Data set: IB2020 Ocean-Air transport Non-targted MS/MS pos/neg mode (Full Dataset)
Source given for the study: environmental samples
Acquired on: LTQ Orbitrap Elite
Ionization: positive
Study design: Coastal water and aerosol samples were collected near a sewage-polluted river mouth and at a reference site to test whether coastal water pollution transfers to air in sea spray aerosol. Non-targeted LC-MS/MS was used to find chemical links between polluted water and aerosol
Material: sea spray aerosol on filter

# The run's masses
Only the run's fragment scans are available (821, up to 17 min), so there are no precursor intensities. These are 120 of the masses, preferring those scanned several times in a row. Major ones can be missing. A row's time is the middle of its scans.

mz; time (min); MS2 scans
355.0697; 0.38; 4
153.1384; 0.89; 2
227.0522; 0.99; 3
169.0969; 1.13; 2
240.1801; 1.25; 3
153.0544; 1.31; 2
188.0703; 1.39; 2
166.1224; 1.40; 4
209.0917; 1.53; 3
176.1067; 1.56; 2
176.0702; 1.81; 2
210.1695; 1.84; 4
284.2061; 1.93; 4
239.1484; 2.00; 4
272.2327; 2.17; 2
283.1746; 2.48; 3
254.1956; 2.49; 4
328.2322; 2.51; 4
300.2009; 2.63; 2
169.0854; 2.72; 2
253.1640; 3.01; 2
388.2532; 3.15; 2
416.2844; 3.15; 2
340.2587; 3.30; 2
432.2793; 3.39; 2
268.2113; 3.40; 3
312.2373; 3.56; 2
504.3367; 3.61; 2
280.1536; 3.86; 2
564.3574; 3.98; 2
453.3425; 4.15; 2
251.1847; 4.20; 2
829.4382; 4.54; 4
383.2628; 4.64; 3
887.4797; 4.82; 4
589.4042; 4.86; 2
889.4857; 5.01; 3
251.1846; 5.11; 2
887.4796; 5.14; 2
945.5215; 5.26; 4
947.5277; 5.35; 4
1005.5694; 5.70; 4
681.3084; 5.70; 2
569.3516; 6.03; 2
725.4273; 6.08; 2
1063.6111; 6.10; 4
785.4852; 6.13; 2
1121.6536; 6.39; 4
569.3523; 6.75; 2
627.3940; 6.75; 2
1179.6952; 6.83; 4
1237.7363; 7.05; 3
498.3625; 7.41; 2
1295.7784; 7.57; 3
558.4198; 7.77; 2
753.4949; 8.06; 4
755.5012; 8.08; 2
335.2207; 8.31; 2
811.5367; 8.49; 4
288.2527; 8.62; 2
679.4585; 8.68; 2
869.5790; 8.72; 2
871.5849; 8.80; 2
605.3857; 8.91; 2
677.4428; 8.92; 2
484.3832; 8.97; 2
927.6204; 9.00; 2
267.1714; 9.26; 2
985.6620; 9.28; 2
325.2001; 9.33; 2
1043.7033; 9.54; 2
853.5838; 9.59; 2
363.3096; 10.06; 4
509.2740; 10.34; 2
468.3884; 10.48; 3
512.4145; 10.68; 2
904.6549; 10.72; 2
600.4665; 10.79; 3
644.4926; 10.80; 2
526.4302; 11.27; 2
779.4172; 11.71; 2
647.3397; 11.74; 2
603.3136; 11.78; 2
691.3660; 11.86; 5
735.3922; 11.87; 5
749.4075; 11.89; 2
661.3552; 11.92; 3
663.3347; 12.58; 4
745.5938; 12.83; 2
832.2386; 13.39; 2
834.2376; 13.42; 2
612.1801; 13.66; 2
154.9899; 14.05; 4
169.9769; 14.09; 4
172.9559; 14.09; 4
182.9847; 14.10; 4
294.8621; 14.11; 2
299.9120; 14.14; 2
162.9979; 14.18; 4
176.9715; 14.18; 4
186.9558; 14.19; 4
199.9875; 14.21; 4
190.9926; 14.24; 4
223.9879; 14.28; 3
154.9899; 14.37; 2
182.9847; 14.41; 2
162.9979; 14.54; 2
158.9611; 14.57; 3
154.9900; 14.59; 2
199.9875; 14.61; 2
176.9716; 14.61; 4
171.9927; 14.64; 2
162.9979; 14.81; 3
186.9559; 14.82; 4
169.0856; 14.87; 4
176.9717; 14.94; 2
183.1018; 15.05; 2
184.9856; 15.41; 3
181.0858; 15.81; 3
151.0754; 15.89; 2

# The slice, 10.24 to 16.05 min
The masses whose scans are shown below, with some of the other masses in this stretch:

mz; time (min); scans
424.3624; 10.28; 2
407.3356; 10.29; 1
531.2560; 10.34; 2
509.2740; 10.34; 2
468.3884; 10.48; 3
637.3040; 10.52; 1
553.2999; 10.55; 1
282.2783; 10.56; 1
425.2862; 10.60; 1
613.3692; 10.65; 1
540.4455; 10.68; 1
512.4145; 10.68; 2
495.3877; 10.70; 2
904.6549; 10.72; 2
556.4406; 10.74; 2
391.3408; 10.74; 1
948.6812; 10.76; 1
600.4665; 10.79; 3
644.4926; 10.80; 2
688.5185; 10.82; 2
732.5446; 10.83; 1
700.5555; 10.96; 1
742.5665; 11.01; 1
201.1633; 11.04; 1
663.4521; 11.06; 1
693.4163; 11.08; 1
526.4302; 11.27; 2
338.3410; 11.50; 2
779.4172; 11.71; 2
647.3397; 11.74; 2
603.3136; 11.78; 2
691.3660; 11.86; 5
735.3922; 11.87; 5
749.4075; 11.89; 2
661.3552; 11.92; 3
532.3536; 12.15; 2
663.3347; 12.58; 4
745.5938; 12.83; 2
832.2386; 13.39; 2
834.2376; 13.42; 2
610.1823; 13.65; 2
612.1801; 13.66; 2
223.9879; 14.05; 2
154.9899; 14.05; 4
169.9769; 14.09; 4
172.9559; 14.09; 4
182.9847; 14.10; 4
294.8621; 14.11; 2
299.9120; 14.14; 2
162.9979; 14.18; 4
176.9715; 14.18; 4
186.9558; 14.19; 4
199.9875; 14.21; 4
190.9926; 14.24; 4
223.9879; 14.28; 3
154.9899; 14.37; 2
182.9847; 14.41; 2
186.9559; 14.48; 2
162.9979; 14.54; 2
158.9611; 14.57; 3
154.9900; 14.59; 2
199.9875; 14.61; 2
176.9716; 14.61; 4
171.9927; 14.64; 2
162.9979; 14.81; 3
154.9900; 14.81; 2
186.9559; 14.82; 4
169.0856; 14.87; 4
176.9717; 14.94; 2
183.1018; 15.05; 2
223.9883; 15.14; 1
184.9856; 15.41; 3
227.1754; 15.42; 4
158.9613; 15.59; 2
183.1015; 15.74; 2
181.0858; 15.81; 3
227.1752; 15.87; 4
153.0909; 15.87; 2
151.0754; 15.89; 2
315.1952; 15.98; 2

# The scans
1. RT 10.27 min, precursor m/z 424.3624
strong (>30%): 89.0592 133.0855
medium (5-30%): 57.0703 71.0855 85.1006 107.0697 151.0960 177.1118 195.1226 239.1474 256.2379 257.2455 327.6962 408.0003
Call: Fragment formulas: 239.1474 C10H23O6+, 195.1226 C8H19O5+, 151.0960 C6H15O4+, 107.0697 C4H11O3+, 85.1006 C6H13+, 71.0855 C5H11+. Likely Laureth-5, CCCCCCCCCCCCOCCOCCOCCOCCOCCO or a close isomer (C22H46O6, [M+NH4]+).
Possible structures for C22H46O6 [M+NH4]+ (probability): Laureth-5, CCCCCCCCCCCCOCCOCCOCCOCCOCCO (0.47); CCCCCCCCCCC(C)OCCOCCOCCOCCOCCO (0.17); CCCCCCCCCC(CC)OCCOCCOCCOCCOCCO (0.09); CCCCCCCC(CCCC)OCCOCCOCCOCCOCCO (0.04); something else (0.23)

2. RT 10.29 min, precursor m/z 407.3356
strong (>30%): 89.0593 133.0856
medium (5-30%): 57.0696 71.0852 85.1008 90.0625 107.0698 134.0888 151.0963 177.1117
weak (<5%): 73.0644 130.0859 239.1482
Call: Appears at about the same time as scan 1, and the two masses fit one molecule, C22H46O6, as [M+NH4]+ there and [M+H]+ here. Assigned ions: 151.0963 C6H15O4+, 85.1008 C6H13+, 71.0852 C5H11+, 57.0696 C4H9+. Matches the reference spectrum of Laureth-5. Formula C22H46O6, ion [M+H]+, structure O(CCCCCCCCCCCC)CCOCCOCCOCCOCCO. Chain isomers are possible.

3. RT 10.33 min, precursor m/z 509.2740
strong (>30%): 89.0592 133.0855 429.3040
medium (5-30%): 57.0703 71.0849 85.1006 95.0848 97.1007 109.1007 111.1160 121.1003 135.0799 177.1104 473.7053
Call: Small ions: 133.0855 C6H13O3+, 109.1007 C8H13+, 89.0592 C4H9O2+, 85.1006 C6H13+, 71.0849 C5H11+. Formula: undetermined. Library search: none.

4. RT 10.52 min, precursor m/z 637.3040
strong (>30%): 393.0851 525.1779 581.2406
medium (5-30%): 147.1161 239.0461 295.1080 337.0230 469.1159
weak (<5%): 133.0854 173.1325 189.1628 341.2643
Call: Mass differences fit C4H8 to 581.2406. Tentatively CC(C)(C)c1ccc(OP2(=O)OCC3(CO2)COP(=O)(Oc2ccc(C(C)(C)C)cc2C(C)(C)C)OC3)c(C(C)(C)C)c1 (C33H50O8P2, [M+H]+).
Possible structures for C33H50O8P2 [M+H]+ (probability): CC(C)(C)c1ccc(OP2(=O)OCC3(CO2)COP(=O)(Oc2ccc(C(C)(C)C)cc2C(C)(C)C)OC3)c(C(C)(C)C)c1 (0.63); something else (0.37)

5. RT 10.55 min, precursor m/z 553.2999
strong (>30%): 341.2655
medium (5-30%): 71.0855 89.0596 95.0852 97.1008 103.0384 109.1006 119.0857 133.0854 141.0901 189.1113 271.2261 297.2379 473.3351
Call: Small ions: 133.0854 C6H13O3+, 109.1006 C8H13+, 103.0384 C4H7O3+, 95.0852 C7H11+, 89.0596 C4H9O2+. Formula: undetermined. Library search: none.

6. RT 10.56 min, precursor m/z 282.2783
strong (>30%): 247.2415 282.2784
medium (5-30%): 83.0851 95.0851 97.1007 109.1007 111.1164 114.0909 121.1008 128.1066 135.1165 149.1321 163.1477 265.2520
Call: Mass differences fit NH3 to 265.2520, H2O + NH3 to 247.2415. Peaks explained: 265.2520 C18H33O+, 247.2415 C18H31+, 97.1007 C7H13+. A weak lead: FA 18:1 amide, C18H35NO, [M+H]+.

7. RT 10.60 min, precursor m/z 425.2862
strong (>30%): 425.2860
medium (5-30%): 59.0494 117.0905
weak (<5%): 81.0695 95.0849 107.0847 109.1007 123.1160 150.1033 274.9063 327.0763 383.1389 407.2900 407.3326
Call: [M+Na]+ of C22H42O6; a weak lead is Span 40, CCCCCCCCCCCCCCCC(=O)OCC(O)C1OCC(O)C1O or something close to it. A better scan would help confirm this.

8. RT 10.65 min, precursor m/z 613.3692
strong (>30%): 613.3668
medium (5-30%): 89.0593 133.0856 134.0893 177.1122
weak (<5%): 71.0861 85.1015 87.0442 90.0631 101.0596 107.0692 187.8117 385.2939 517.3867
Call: Assigned product ions: 87.0442 C4H7O2+, 85.1015 C6H13+. Ion formula probably C34H54NaO8+.

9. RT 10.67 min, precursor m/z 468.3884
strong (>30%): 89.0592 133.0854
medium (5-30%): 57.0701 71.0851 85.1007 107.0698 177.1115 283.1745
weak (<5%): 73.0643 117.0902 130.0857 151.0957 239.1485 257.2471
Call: Assigned product ions: 283.1745 C12H27O7+, 85.1007 C6H13+, 71.0851 C5H11+. [M+NH4]+ of C24H50O7; a weak lead is Hexaethylene glycol monododecyl ether, CCCCCCCCCCCCOCCOCCOCCOCCOCCOCCO or something close to it.

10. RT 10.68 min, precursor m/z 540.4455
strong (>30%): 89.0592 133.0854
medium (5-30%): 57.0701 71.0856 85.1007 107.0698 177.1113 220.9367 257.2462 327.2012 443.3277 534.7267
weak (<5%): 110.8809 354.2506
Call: Fragment formulas: 327.2012 C14H31O8+, 107.0698 C4H11O3+, 85.1007 C6H13+, 71.0856 C5H11+. [M+NH4]+ of C28H58O8; a weak lead is CCCCCCCCCCCCCCOCCOCCOCCOCCOCCOCCOCCO or something close to it. Class: Organooxygen compounds.

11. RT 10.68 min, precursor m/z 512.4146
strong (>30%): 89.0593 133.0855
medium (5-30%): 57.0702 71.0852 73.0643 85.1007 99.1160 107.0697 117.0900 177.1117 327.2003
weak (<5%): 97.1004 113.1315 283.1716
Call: Assigned ions: 177.1117 C8H17O4+, 133.0855 C6H13O3+, 89.0593 C4H9O2+. [M+NH4]+ of C26H54O8; a weak lead is Dodecylheptaglycol, CCCCCCCCCCCCOCCOCCOCCOCCOCCOCCOCCO or something close to it.

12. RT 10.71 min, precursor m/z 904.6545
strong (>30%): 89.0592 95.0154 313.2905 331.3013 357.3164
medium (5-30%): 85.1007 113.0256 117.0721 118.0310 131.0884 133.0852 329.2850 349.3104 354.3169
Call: Small ions: 133.0852 C6H13O3+, 89.0592 C4H9O2+, 85.1007 C6H13+. Formula: undetermined. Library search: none.

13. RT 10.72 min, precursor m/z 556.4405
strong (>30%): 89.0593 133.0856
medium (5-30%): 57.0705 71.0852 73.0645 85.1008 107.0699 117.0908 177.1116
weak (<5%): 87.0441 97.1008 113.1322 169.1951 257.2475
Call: Fragments: 177.1116 C8H17O4+, 133.0856 C6H13O3+, 89.0593 C4H9O2+. [M+NH4]+ of C28H58O9; a weak lead is Octaethylene glycol monododecyl ether, CCCCCCCCCCCCOCCOCCOCCOCCOCCOCCOCCOCCO or something close to it.

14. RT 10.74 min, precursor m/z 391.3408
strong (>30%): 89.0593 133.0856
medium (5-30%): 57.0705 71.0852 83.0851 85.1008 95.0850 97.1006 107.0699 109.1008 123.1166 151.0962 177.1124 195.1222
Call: Assigned product ions: 195.1222 C8H19O5+, 151.0962 C6H15O4+, 109.1008 C8H13+, 107.0699 C4H11O3+, 85.1008 C6H13+, 71.0852 C5H11+. [M+H]+ of C22H46O5; a weak lead is 2-[2-[2-(2-tetradecoxyethoxy)ethoxy]ethoxy]ethanol, CCCCCCCCCCCCCCOCCOCCOCCOCCO or something close to it.

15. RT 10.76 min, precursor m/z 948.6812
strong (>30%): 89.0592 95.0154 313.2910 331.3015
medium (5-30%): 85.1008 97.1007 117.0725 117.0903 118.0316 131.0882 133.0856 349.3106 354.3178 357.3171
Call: Small ions: 133.0856 C6H13O3+, 117.0903 C6H13O2+, 97.1007 C7H13+, 89.0592 C4H9O2+, 85.1008 C6H13+. Formula: undetermined. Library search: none.

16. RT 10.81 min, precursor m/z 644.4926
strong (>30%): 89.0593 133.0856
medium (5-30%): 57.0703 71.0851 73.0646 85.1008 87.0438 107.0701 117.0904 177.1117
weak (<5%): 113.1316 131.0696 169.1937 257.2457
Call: [M+NH4]+ of C32H66O11; a weak lead is CCCCCCCCCCCCOCCOCCOCCOCCOCCOCCOCCOCCOCCOCCO or something close to it.

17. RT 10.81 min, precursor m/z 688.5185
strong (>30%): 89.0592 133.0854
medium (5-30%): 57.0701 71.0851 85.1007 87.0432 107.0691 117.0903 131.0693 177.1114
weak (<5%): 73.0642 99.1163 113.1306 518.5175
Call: Assigned ions: 177.1114 C8H17O4+, 133.0854 C6H13O3+, 89.0592 C4H9O2+. [M+NH4]+ of C34H70O12; a weak lead is CCCCCCCCCCCCOCCOCCOCCOCCOCCOCCOCCOCCOCCOCCOCCO or something close to it.

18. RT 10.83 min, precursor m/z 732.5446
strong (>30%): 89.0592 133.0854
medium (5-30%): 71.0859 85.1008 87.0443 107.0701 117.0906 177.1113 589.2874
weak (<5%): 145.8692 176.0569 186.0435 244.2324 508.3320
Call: Peaks explained: 133.0854 C6H13O3+, 89.0592 C4H9O2+, 85.1008 C6H13+. [M+NH4]+ of C36H74O13; a weak lead is CCCCCCCCCCCCOCCOCCOCCOCCOCCOCCOCCOCCOCCOCCOCCOCCO or something close to it. Class: Organooxygen compounds.
Possible structures for C36H74O13 [M+NH4]+ (probability): CCCCCCCCCCCCOCCOCCOCCOCCOCCOCCOCCOCCOCCOCCOCCOCCO (0.38); something else (0.62)

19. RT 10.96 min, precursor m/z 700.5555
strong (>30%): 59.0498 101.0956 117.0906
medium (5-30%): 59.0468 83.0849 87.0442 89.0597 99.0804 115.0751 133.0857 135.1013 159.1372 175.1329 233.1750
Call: Peaks explained: 117.0906 C6H13O2+, 101.0956 C6H13O+, 59.0498 C3H7O+. Likely formula C36H74O11 ([M+NH4]+, ion C36H78NO11+). Class: Organooxygen compounds.

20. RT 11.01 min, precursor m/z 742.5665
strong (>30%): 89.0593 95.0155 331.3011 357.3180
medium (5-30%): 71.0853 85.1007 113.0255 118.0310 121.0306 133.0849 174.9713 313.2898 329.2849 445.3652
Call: Ion formula probably C38H80NO12+. A better scan would help confirm this.

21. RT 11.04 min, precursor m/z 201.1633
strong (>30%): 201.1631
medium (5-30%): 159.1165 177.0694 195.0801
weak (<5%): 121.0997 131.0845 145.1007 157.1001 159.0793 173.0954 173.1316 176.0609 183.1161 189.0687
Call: Mass differences fit C2H4 to 173.1316, C3H6 to 159.1165, C4H8 to 145.1007. Fragments: 173.1316 C13H17+, 159.1165 C12H15+, 145.1007 C11H13+. Composition C15H21+; not identified further.

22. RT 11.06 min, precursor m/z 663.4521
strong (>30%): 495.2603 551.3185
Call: Composition C42H64O4P+; not identified further. A better scan would help confirm this.

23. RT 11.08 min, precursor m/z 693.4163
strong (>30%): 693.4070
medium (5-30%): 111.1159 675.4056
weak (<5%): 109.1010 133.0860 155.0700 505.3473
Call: Mass differences fit H2O to 675.4056. Ranked ion formulas (unconfirmed): C36H62NaO11+ 0.57; C33H61N2O13+ 0.15. If right, neutral C36H62O11, [M+Na]+. Assuming C36H62NaO11+: fragment formulas: 675.4056 C36H60NaO10+, 111.1159 C8H15+. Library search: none.

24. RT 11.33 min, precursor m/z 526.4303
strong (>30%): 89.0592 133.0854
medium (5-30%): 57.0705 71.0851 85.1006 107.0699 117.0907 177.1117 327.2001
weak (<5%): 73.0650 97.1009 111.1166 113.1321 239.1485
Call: Fragments: 107.0699 C4H11O3+, 85.1006 C6H13+, 71.0851 C5H11+. [M+NH4]+ of C27H56O8; a weak lead is CCCCCCCCCCCCCOCCOCCOCCOCCOCCOCCOCCO or something close to it.

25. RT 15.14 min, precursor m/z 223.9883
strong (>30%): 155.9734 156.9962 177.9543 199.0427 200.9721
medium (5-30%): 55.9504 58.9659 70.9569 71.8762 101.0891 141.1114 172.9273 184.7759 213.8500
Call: Reads as inorganic or metal-containing ion.

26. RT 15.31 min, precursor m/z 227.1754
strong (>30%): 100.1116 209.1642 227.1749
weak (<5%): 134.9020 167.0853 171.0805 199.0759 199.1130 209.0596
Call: Mass differences fit H2O to 209.1642. Likely formula C12H22N2O2 ([M+H]+, ion C12H23N2O2+). A better scan would help confirm this.

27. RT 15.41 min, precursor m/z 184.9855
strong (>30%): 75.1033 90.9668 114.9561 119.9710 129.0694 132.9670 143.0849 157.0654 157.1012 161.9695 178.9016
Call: Reads as inorganic or metal-containing ion. A better scan would help confirm this.

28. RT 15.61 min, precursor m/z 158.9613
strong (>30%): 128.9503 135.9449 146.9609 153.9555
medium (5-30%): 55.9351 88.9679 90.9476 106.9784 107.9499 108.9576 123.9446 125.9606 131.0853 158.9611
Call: Reads as salt cluster ion.

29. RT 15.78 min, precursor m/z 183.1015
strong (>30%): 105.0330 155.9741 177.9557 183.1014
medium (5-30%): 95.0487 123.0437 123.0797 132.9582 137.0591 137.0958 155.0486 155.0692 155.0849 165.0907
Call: Mass differences fit H2O to 165.0907, CH2O2 to 137.0958, C2H6O to 137.0591, C2H4O2 to 123.0797. Fragments: 165.0907 C10H13O2+, 137.0958 C9H13O+, 137.0591 C8H9O2+, 105.0330 C7H5O+. Likely formula C10H14O3 ([M+H]+, ion C10H15O3+).

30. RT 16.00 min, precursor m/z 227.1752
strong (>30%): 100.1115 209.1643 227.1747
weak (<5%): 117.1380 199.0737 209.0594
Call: Mass differences fit H2O to 209.1643. Fragments: 209.1643 C12H21N2O+, 100.1115 C6H14N+. Tentatively 1,8-diazacyclotetradecane-2,7-dione, O=C1CCCCC(=O)NCCCCCCN1 (C12H22N2O2, [M+H]+).
Possible structures for C12H22N2O2 [M+H]+ (probability): 1,8-diazacyclotetradecane-2,7-dione, O=C1CCCCC(=O)NCCCCCCN1 (0.63); something else (0.37)

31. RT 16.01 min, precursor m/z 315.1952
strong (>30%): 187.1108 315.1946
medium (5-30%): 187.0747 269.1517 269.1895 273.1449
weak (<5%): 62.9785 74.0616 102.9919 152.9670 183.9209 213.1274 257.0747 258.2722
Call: Assigned product ions: 269.1517 C18H21O2+, 187.1108 C13H15O+, 187.0747 C12H11O2+. Tentatively CC(C)c1ccc2c(c1)C(=O)CC1C(C)(C(=O)O)CCCC21C (C20H26O3, [M+H]+). Class: Prenol lipids.
Possible structures for C20H26O3 [M+H]+ (probability): CC(C)c1ccc2c(c1)C(=O)CC1C(C)(C(=O)O)CCCC21C (0.55); CC(C)c1ccc2c(c1)C(=O)CC1C(C)(OC=O)CCCC21C (0.09); CC(C)c1cc2c(cc1O)C1(C)CCCC3(C)C(=O)OC(C2)C31 (0.05); CC(C)c1ccc2c(c1)C(=O)CC1(C)C(C(=O)O)CCCC21C (0.04); something else (0.27)

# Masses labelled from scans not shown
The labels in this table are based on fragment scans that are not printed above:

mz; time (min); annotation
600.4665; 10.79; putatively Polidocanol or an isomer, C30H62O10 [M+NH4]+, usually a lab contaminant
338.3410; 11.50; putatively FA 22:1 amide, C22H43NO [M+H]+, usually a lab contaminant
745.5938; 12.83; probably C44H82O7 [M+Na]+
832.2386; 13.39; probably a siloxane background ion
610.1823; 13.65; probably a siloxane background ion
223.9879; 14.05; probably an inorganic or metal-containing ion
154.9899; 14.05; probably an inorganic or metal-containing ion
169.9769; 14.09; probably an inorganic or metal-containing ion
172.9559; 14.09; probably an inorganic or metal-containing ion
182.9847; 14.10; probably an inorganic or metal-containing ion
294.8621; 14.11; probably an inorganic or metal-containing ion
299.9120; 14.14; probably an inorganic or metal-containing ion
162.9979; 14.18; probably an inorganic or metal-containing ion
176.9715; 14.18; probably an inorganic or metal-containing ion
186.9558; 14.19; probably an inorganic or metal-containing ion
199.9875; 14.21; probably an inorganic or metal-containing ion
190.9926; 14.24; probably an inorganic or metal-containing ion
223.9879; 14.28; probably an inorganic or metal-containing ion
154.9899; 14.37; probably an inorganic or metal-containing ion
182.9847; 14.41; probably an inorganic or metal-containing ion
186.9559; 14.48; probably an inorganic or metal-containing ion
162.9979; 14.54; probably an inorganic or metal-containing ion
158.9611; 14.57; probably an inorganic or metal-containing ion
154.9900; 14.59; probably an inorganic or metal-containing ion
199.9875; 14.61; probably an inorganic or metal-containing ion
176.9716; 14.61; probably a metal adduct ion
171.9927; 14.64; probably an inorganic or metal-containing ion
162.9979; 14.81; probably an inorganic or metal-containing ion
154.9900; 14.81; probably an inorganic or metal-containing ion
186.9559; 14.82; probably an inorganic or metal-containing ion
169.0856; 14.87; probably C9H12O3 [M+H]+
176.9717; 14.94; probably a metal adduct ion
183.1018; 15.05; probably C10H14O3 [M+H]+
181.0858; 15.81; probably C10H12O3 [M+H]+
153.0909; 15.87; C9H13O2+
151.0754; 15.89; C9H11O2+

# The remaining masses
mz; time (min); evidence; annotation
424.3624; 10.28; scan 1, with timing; probably [M+NH4]+ of the molecule that gives 407.3356 (putatively Laureth-5 or an isomer), usually a lab contaminant
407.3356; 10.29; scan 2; putatively Laureth-5 or an isomer, C22H46O6 [M+H]+, usually a lab contaminant
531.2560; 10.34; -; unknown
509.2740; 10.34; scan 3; unknown
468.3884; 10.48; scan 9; tentatively Hexaethylene glycol monododecyl ether or an isomer, C24H50O7 [M+NH4]+, usually a lab contaminant
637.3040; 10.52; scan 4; tentatively CC(C)(C)c1ccc(OP2(=O)OCC3(CO2)COP(=O)(Oc2ccc(C(C)(C)C)cc2C(C)(C)C)OC3)c(C(C)(C)C)c1, C33H50O8P2 [M+H]+, usually a lab contaminant
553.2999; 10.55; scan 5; unknown
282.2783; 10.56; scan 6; tentatively FA 18:1 amide, C18H35NO [M+H]+, usually a lab contaminant
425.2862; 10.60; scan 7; tentatively Span 40 or an isomer, C22H42O6 [M+Na]+, usually a lab contaminant
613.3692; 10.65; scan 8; tentatively C34H54NaO8+
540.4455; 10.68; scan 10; tentatively CCCCCCCCCCCCCCOCCOCCOCCOCCOCCOCCOCCO or an isomer, C28H58O8 [M+NH4]+, usually a lab contaminant
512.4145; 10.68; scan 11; tentatively Dodecylheptaglycol or an isomer, C26H54O8 [M+NH4]+, usually a lab contaminant
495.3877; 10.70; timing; probably [M+H]+ of the molecule that gives 512.4145 (tentatively Dodecylheptaglycol or an isomer), usually a lab contaminant
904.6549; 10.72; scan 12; unknown
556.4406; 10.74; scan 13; tentatively Octaethylene glycol monododecyl ether or an isomer, C28H58O9 [M+NH4]+, usually a lab contaminant
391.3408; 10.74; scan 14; tentatively 2-[2-[2-(2-tetradecoxyethoxy)ethoxy]ethoxy]ethanol or an isomer, C22H46O5 [M+H]+, usually a lab contaminant
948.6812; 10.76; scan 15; unknown
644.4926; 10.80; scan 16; tentatively CCCCCCCCCCCCOCCOCCOCCOCCOCCOCCOCCOCCOCCOCCO or an isomer, C32H66O11 [M+NH4]+, usually a lab contaminant
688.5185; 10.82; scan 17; tentatively CCCCCCCCCCCCOCCOCCOCCOCCOCCOCCOCCOCCOCCOCCOCCO or an isomer, C34H70O12 [M+NH4]+, usually a lab contaminant
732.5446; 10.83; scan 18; tentatively CCCCCCCCCCCCOCCOCCOCCOCCOCCOCCOCCOCCOCCOCCOCCOCCO or an isomer, C36H74O13 [M+NH4]+, usually a lab contaminant
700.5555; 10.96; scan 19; probably C36H74O11 [M+NH4]+
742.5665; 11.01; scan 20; tentatively C38H80NO12+
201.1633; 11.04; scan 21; probably C15H21+
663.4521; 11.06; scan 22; probably C42H64O4P+
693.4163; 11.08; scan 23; unknown
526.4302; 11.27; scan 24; tentatively CCCCCCCCCCCCCOCCOCCOCCOCCOCCOCCOCCO or an isomer, C27H56O8 [M+NH4]+, usually a lab contaminant
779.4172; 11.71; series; probably a PEG-type polymer or detergent, one of a series with steps of C2H4O
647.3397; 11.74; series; probably a PEG-type polymer or detergent, one of a series with steps of C2H4O
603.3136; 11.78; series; probably a PEG-type polymer or detergent, one of a series with steps of C2H4O
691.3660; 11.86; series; probably a PEG-type polymer or detergent, one of a series with steps of C2H4O
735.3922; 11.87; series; probably a PEG-type polymer or detergent, one of a series with steps of C2H4O
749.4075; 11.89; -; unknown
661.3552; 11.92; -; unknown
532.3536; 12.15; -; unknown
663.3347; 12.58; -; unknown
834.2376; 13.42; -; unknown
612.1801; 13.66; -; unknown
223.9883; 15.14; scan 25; probably an inorganic or metal-containing ion
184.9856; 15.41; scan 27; probably an inorganic or metal-containing ion
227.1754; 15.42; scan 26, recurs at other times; probably C12H22N2O2 [M+H]+ (perhaps background, or a peak's tail)
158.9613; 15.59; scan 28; probably a salt cluster ion
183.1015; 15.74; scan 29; probably C10H14O3 [M+H]+
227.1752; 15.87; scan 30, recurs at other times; tentatively 1,8-diazacyclotetradecane-2,7-dione, C12H22N2O2 [M+H]+, usually a lab contaminant (perhaps background, or a peak's tail)
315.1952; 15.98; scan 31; tentatively CC(C)c1ccc2c(c1)C(=O)CC1C(C)(C(=O)O)CCCC21C, C20H26O3 [M+H]+

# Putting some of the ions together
- At 10.29 min, 2 masses probably come from one molecule, putatively Laureth-5 or an isomer (C22H46O6), usually a lab contaminant: 407.3356 [M+H]+ and 424.3624 [M+NH4]+.
- At 10.68 min, 2 masses probably come from one molecule, tentatively Dodecylheptaglycol or an isomer (C26H54O8), usually a lab contaminant: 512.4145 [M+NH4]+ and 495.3877 [M+H]+.